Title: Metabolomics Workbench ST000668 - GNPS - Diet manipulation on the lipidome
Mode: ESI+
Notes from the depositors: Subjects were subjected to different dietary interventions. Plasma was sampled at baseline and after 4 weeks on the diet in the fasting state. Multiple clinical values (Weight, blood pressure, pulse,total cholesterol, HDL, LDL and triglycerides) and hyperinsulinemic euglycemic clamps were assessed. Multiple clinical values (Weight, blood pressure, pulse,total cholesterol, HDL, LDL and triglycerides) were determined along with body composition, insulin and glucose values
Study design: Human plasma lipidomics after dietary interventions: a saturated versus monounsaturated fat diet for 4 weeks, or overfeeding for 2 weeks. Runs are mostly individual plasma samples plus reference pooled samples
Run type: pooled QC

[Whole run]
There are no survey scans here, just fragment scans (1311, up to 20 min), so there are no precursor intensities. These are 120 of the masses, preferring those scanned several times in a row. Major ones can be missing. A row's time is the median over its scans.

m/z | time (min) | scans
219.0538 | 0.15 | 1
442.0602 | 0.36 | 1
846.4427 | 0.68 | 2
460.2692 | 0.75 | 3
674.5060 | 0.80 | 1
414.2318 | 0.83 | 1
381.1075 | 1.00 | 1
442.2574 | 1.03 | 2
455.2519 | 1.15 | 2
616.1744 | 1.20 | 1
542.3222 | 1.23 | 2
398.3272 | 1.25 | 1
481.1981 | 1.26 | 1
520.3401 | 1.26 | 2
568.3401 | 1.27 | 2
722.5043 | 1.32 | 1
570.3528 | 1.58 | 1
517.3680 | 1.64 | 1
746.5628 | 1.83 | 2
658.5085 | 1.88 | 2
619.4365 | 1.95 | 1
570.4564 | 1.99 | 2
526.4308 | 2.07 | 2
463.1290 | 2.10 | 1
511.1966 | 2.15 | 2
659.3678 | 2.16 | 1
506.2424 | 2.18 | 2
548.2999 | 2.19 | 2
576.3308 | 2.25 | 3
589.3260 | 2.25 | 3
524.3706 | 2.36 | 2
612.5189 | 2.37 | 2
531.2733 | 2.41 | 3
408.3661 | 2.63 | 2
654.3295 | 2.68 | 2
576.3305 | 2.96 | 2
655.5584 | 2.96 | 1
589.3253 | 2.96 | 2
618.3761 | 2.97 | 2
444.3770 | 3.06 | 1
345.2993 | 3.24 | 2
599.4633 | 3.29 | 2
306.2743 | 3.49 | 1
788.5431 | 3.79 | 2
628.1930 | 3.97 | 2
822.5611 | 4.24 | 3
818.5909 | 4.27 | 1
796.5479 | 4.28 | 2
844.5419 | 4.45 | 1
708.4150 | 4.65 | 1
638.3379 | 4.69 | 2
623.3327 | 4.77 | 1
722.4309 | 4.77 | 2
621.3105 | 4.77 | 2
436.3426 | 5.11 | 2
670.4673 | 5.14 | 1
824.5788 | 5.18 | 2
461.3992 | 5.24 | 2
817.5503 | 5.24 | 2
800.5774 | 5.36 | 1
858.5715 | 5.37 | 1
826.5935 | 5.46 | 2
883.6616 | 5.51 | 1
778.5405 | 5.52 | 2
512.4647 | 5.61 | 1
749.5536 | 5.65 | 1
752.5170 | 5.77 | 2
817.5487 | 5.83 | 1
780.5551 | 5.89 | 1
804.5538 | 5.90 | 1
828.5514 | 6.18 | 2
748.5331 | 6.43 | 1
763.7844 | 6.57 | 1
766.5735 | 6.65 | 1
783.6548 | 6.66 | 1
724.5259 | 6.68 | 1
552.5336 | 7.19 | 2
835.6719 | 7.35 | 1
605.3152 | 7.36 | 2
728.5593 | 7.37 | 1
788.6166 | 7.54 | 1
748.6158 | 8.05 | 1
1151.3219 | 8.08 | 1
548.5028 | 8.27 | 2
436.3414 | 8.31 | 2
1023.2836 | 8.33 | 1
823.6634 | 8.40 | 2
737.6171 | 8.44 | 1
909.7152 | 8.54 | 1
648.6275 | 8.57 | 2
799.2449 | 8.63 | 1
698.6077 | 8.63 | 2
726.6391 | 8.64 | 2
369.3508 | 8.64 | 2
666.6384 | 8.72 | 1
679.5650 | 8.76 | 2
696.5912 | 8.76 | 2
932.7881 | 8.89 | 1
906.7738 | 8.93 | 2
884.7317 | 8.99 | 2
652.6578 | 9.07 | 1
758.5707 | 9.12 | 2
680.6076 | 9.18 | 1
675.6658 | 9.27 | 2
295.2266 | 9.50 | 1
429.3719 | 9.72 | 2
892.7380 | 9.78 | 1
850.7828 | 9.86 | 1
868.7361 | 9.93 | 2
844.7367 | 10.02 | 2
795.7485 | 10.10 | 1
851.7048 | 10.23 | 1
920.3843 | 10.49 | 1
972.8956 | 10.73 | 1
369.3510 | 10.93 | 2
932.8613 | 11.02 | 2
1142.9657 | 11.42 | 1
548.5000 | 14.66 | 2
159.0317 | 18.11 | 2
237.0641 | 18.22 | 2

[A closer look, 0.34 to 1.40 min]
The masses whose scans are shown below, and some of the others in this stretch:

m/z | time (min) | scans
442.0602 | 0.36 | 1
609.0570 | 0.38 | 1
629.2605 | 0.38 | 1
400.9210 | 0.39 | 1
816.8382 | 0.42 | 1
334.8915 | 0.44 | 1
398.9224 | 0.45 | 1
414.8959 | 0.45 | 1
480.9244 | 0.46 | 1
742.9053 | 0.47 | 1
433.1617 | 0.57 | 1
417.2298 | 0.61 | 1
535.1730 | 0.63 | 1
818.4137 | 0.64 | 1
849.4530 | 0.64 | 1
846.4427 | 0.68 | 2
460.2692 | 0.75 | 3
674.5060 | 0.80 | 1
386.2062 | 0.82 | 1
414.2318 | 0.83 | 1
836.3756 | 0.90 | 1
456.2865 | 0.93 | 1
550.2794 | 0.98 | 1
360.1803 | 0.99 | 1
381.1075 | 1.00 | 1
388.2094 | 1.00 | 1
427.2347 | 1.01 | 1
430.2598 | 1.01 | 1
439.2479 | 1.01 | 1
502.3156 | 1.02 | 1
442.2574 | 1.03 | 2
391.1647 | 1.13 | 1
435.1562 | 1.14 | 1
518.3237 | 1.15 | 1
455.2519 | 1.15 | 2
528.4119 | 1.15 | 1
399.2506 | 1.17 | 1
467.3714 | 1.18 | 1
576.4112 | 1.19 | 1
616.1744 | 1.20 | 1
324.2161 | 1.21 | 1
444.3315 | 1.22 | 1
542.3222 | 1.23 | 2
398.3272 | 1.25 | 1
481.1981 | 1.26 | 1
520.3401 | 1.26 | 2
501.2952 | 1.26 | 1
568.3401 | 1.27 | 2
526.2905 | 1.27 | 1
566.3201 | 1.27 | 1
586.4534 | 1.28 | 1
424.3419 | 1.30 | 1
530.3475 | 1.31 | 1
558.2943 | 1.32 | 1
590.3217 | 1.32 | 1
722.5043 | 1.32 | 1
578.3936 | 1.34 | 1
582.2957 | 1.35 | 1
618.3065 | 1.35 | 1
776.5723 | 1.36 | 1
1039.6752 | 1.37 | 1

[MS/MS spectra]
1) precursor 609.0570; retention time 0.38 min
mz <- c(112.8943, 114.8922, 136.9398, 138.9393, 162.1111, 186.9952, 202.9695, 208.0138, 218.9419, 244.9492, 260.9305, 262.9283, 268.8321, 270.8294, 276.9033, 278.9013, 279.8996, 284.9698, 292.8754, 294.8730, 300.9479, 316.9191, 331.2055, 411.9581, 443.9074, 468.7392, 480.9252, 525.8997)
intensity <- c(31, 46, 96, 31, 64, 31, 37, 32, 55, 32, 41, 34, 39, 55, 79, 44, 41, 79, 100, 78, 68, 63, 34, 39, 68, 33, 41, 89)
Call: Reads as inorganic or metal-containing ion. This scan alone may not settle the call. (p = 0.78)

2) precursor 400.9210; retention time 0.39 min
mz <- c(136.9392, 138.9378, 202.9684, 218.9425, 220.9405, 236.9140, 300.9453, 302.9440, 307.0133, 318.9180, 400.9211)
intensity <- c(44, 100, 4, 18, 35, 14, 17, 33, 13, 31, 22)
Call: Reads as inorganic or metal-containing ion. (p = 0.80)

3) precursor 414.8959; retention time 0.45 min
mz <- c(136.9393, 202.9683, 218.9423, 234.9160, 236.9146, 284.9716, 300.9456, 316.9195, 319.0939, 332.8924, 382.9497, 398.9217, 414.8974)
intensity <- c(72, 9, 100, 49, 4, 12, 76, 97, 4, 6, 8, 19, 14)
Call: Reads as inorganic or metal-containing ion. (p = 0.80)

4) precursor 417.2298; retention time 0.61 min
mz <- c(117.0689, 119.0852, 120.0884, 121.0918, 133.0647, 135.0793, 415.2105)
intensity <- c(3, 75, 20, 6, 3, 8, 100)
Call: Small ions: 119.0852 C9H11+. Formula candidates: C23H34N2O3P+, score 0.45. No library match.

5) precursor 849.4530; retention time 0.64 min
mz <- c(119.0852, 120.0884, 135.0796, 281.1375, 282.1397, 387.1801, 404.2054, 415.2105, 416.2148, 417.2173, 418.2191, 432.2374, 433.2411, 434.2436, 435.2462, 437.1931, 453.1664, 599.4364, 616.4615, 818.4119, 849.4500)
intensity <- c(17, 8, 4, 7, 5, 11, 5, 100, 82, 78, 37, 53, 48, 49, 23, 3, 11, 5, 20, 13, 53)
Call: Precursor loses CH5N to 818.4119. Small ions: 119.0852 C9H11+. Formula: undetermined. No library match.

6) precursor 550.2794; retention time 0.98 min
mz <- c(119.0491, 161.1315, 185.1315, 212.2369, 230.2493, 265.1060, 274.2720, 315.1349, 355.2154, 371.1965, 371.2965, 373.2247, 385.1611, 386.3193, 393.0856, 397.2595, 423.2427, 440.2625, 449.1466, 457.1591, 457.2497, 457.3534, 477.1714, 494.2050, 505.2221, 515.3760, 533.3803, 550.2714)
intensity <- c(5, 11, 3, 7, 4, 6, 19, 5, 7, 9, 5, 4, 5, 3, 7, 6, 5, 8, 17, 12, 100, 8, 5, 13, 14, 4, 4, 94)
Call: Precursor loses C2H7N to 505.2221. Small ions: 161.1315 C12H17+. Formula candidates: C27H45NNaO7S+, score 0.09. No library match.

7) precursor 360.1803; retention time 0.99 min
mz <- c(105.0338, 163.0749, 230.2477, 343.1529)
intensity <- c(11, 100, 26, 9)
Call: Ion formula probably C20H26NO5+. (p = 0.81)

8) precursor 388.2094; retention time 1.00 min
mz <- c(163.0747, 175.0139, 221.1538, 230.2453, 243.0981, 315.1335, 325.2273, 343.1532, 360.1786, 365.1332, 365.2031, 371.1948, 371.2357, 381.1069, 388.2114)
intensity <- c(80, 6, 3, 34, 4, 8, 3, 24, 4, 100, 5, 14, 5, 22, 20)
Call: Precursor loses C2H7N to 343.1532. Ion formula probably C22H30NO5+. This scan alone may not settle the call. Much of the strong signal is not assigned to this ion.

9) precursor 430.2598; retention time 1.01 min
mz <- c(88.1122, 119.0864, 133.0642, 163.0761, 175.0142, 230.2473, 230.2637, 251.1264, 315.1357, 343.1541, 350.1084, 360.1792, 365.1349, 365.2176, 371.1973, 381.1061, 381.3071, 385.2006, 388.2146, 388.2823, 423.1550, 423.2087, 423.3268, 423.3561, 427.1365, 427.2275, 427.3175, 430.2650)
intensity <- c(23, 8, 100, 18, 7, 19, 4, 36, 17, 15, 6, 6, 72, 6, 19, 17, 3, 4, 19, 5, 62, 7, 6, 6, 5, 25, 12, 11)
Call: Precursor loses C3H6 to 388.2146. Small ions: 88.1122 C5H14N+. Formula: undetermined. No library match.

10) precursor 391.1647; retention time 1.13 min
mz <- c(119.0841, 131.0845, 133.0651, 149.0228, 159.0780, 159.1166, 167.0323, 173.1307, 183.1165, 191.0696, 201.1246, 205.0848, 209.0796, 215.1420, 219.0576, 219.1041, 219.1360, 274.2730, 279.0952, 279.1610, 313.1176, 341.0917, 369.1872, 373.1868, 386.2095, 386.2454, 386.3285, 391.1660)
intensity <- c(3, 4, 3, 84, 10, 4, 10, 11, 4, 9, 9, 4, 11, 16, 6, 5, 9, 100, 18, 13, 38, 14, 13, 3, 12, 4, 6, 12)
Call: Precursor loses C6H6 to 313.1176. Ion formula probably C21H24N2NaO4+. This scan alone may not settle the call. (p = 0.79).
Ranked candidates for C21H24N2O4 [M+Na]+:
  Carmoterol, COc1ccc(CC(C)NCC(O)c2ccc(O)c3[nH]c(=O)ccc23)cc1, p=0.10
  not listed, p=0.90

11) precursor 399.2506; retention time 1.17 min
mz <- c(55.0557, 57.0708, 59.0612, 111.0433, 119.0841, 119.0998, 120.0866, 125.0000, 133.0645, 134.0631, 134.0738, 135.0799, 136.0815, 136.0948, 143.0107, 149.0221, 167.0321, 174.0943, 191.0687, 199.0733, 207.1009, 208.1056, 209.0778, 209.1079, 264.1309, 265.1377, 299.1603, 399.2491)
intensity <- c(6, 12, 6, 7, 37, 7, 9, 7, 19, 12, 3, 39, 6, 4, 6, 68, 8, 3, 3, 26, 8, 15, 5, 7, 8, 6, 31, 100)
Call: Ion formula probably C18H40O7P+. (p = 0.88)

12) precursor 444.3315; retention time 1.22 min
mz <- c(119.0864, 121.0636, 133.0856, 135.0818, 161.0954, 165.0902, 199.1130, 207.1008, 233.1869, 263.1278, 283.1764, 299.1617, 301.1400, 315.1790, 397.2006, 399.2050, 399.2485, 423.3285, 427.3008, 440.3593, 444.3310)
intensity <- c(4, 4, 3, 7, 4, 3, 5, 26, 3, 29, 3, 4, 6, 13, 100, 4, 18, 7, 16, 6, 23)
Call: Ion formula probably C24H46NO6+. This scan alone may not settle the call. Much of the strong signal is not assigned to this ion.

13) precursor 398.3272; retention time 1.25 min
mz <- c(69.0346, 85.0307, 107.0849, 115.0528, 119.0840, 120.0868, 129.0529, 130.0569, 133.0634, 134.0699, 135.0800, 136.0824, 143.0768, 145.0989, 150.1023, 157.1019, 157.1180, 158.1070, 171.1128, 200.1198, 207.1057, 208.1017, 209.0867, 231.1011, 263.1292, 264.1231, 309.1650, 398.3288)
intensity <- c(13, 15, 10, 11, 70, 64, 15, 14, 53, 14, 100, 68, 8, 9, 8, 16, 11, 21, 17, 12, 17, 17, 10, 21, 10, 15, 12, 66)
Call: Small ions: 157.1019 C12H13+, 107.0849 C8H11+. Formula: undetermined. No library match.

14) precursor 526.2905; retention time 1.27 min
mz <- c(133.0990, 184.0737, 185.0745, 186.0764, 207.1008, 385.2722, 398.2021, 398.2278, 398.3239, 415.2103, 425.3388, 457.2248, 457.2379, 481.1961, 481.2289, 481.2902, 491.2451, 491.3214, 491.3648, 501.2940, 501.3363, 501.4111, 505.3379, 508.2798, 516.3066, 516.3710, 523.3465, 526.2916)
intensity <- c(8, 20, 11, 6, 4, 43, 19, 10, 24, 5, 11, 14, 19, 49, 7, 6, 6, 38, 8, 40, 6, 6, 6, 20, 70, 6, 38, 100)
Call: Precursor loses H2O to 508.2798, C2H8NO4P to 385.2722. The ion is C27H45NO7P+. This scan alone may not settle the call.

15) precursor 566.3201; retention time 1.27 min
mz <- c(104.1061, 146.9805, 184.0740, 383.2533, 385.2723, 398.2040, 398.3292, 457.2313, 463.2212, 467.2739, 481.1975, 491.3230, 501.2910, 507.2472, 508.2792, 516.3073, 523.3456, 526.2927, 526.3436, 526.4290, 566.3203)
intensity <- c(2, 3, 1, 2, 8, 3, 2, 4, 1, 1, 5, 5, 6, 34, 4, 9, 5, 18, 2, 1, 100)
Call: Precursor loses C3H9N to 507.2472. Ion C28H50NNaO7P+, likely [M+Na]+ of C28H50NO7P; structure open. (p = 0.92) Class: Glycerophospholipids.

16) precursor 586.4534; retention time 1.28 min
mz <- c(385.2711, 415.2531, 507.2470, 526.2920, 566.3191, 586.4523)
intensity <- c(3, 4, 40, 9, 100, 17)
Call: Ion formula probably C29H64NO10+. This scan alone may not settle the call. Much of the strong signal is not assigned to this ion.

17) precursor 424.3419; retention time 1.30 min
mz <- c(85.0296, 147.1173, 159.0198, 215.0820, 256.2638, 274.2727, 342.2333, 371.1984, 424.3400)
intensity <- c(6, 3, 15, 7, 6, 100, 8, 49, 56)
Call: Peaks explained: 274.2727 C16H36NO2+, 256.2638 C16H34NO+. Ion formula probably C25H46NO4+. (p = 0.73) Class: Fatty Acyls.

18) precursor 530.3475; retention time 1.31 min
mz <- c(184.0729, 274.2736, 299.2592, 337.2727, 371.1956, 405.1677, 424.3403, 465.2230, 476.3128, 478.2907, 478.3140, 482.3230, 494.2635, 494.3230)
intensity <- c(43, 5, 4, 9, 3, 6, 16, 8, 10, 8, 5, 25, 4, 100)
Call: Precursor loses 3 H2O to 476.3128. Formula candidates: C31H48NO6+, score 0.49. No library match.

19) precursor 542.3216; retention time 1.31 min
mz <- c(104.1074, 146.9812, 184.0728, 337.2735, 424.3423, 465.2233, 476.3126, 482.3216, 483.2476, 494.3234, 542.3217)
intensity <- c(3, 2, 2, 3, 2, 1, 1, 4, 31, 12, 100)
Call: Precursor loses C3H9N to 483.2476. Ion C26H50NNaO7P+, likely [M+Na]+ of C26H50NO7P; structure open. (p = 0.92) Class: Glycerophospholipids.

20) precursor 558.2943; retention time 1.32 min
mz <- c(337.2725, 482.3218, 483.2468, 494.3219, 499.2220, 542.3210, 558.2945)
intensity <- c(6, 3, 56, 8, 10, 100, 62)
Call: The ion is C26H50KNO7P+. Another ion of the same compound would help confirm this.

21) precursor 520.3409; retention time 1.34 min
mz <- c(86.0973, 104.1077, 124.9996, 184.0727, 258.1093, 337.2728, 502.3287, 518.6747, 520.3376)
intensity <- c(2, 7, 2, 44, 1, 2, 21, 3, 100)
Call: Appears at about the same time as scan 19, and together they fit one molecule, C26H50NO7P, as [M+Na]+ there and [M+H]+ here. [M+H]+ of LPC 18:2, C26H50NO7P (rule-based lipid annotation).

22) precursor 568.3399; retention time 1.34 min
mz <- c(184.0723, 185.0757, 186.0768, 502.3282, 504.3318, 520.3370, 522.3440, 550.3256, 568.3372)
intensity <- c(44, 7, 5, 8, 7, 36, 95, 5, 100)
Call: [M+H]+ of LPC 22:6, C30H50NO7P (rule-based lipid annotation).

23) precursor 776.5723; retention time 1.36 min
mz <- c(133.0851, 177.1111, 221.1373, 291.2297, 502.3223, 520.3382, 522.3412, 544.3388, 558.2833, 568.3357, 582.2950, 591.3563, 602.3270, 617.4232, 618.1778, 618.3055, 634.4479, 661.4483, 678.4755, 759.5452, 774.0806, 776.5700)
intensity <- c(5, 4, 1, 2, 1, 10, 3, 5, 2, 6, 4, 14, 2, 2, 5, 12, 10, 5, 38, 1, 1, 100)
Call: Ion formula probably C38H82NO14+. The call may need more than this one scan.

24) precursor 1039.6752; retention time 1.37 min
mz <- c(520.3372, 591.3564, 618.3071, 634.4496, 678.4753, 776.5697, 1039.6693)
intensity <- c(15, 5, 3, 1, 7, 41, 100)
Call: A weak lead: LPC 18:2, C26H50NO7P, [2M+H]+. Another ion of the same compound would help confirm this. (p = 0.50)

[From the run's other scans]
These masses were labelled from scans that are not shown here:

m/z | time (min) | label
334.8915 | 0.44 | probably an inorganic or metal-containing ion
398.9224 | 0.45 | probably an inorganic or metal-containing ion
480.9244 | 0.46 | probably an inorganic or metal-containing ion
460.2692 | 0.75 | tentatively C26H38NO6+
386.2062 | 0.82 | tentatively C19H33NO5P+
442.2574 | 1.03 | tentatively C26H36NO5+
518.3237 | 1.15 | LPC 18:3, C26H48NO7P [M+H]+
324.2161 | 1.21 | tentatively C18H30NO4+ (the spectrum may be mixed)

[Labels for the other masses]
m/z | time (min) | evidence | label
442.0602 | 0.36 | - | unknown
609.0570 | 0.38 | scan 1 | probably an inorganic or metal-containing ion
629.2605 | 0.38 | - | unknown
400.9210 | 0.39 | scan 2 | probably an inorganic or metal-containing ion
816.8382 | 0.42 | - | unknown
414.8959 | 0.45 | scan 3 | probably an inorganic or metal-containing ion
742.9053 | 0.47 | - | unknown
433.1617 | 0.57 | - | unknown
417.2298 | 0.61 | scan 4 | unknown
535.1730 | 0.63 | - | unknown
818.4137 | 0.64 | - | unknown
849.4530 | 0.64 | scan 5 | unknown
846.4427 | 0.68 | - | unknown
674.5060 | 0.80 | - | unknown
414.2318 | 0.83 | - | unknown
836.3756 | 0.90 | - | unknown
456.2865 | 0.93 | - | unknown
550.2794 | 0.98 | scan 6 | unknown
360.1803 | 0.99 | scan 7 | tentatively C20H26NO5+
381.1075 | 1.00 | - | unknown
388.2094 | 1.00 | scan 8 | tentatively C22H30NO5+ (the spectrum may be mixed)
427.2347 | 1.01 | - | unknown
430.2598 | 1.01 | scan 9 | unknown
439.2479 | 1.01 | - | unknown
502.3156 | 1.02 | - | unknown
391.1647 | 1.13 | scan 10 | tentatively C21H24N2NaO4+
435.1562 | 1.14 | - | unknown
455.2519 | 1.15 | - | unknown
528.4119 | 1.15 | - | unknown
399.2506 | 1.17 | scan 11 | tentatively C18H40O7P+
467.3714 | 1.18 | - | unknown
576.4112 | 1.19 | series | probably an ethoxylated polymer, in a series with steps of C2H4O
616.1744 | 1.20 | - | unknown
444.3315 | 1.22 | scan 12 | tentatively C24H46NO6+ (the spectrum may be mixed), in a PEG-type series, so probably a contaminant
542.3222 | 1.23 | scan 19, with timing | probably [M+Na]+ of the molecule that gives 520.3401 (LPC 18:2)
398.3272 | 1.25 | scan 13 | unknown
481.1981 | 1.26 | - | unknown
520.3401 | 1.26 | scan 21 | LPC 18:2, C26H50NO7P [M+H]+
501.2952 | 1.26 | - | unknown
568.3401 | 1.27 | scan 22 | LPC 22:6, C30H50NO7P [M+H]+
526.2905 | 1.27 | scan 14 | probably C27H45NO7P+
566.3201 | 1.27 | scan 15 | probably C28H50NO7P [M+Na]+
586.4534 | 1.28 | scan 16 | tentatively C29H64NO10+ (the spectrum may be mixed)
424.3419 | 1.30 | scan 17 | tentatively C25H46NO4+
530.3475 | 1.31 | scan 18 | unknown
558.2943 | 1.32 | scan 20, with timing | probably [M+K]+ of the molecule that gives 520.3401 (LPC 18:2)
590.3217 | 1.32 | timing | probably [M+Na]+ of the molecule that gives 568.3401 (LPC 22:6)
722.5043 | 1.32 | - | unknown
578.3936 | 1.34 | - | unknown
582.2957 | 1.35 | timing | probably [M+K]+ of the molecule that gives 566.3201 (C28H50NO7P)
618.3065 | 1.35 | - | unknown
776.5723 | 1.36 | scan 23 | tentatively C38H82NO14+, in a PEG-type series, so probably a contaminant
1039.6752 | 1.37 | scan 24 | tentatively LPC 18:2, C26H50NO7P [2M+H]+

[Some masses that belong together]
- At 1.26 min, 3 masses probably come from one molecule, LPC 18:2 (C26H50NO7P): 520.3401 [M+H]+, 542.3222 [M+Na]+ and 558.2943 [M+K]+.
- At 1.27 min, 2 masses probably come from one molecule, LPC 22:6 (C30H50NO7P): 568.3401 [M+H]+ and 590.3217 [M+Na]+.
- At 1.27 min, 2 masses probably come from one molecule, C28H50NO7P: 566.3201 [M+Na]+ and 582.2957 [M+K]+.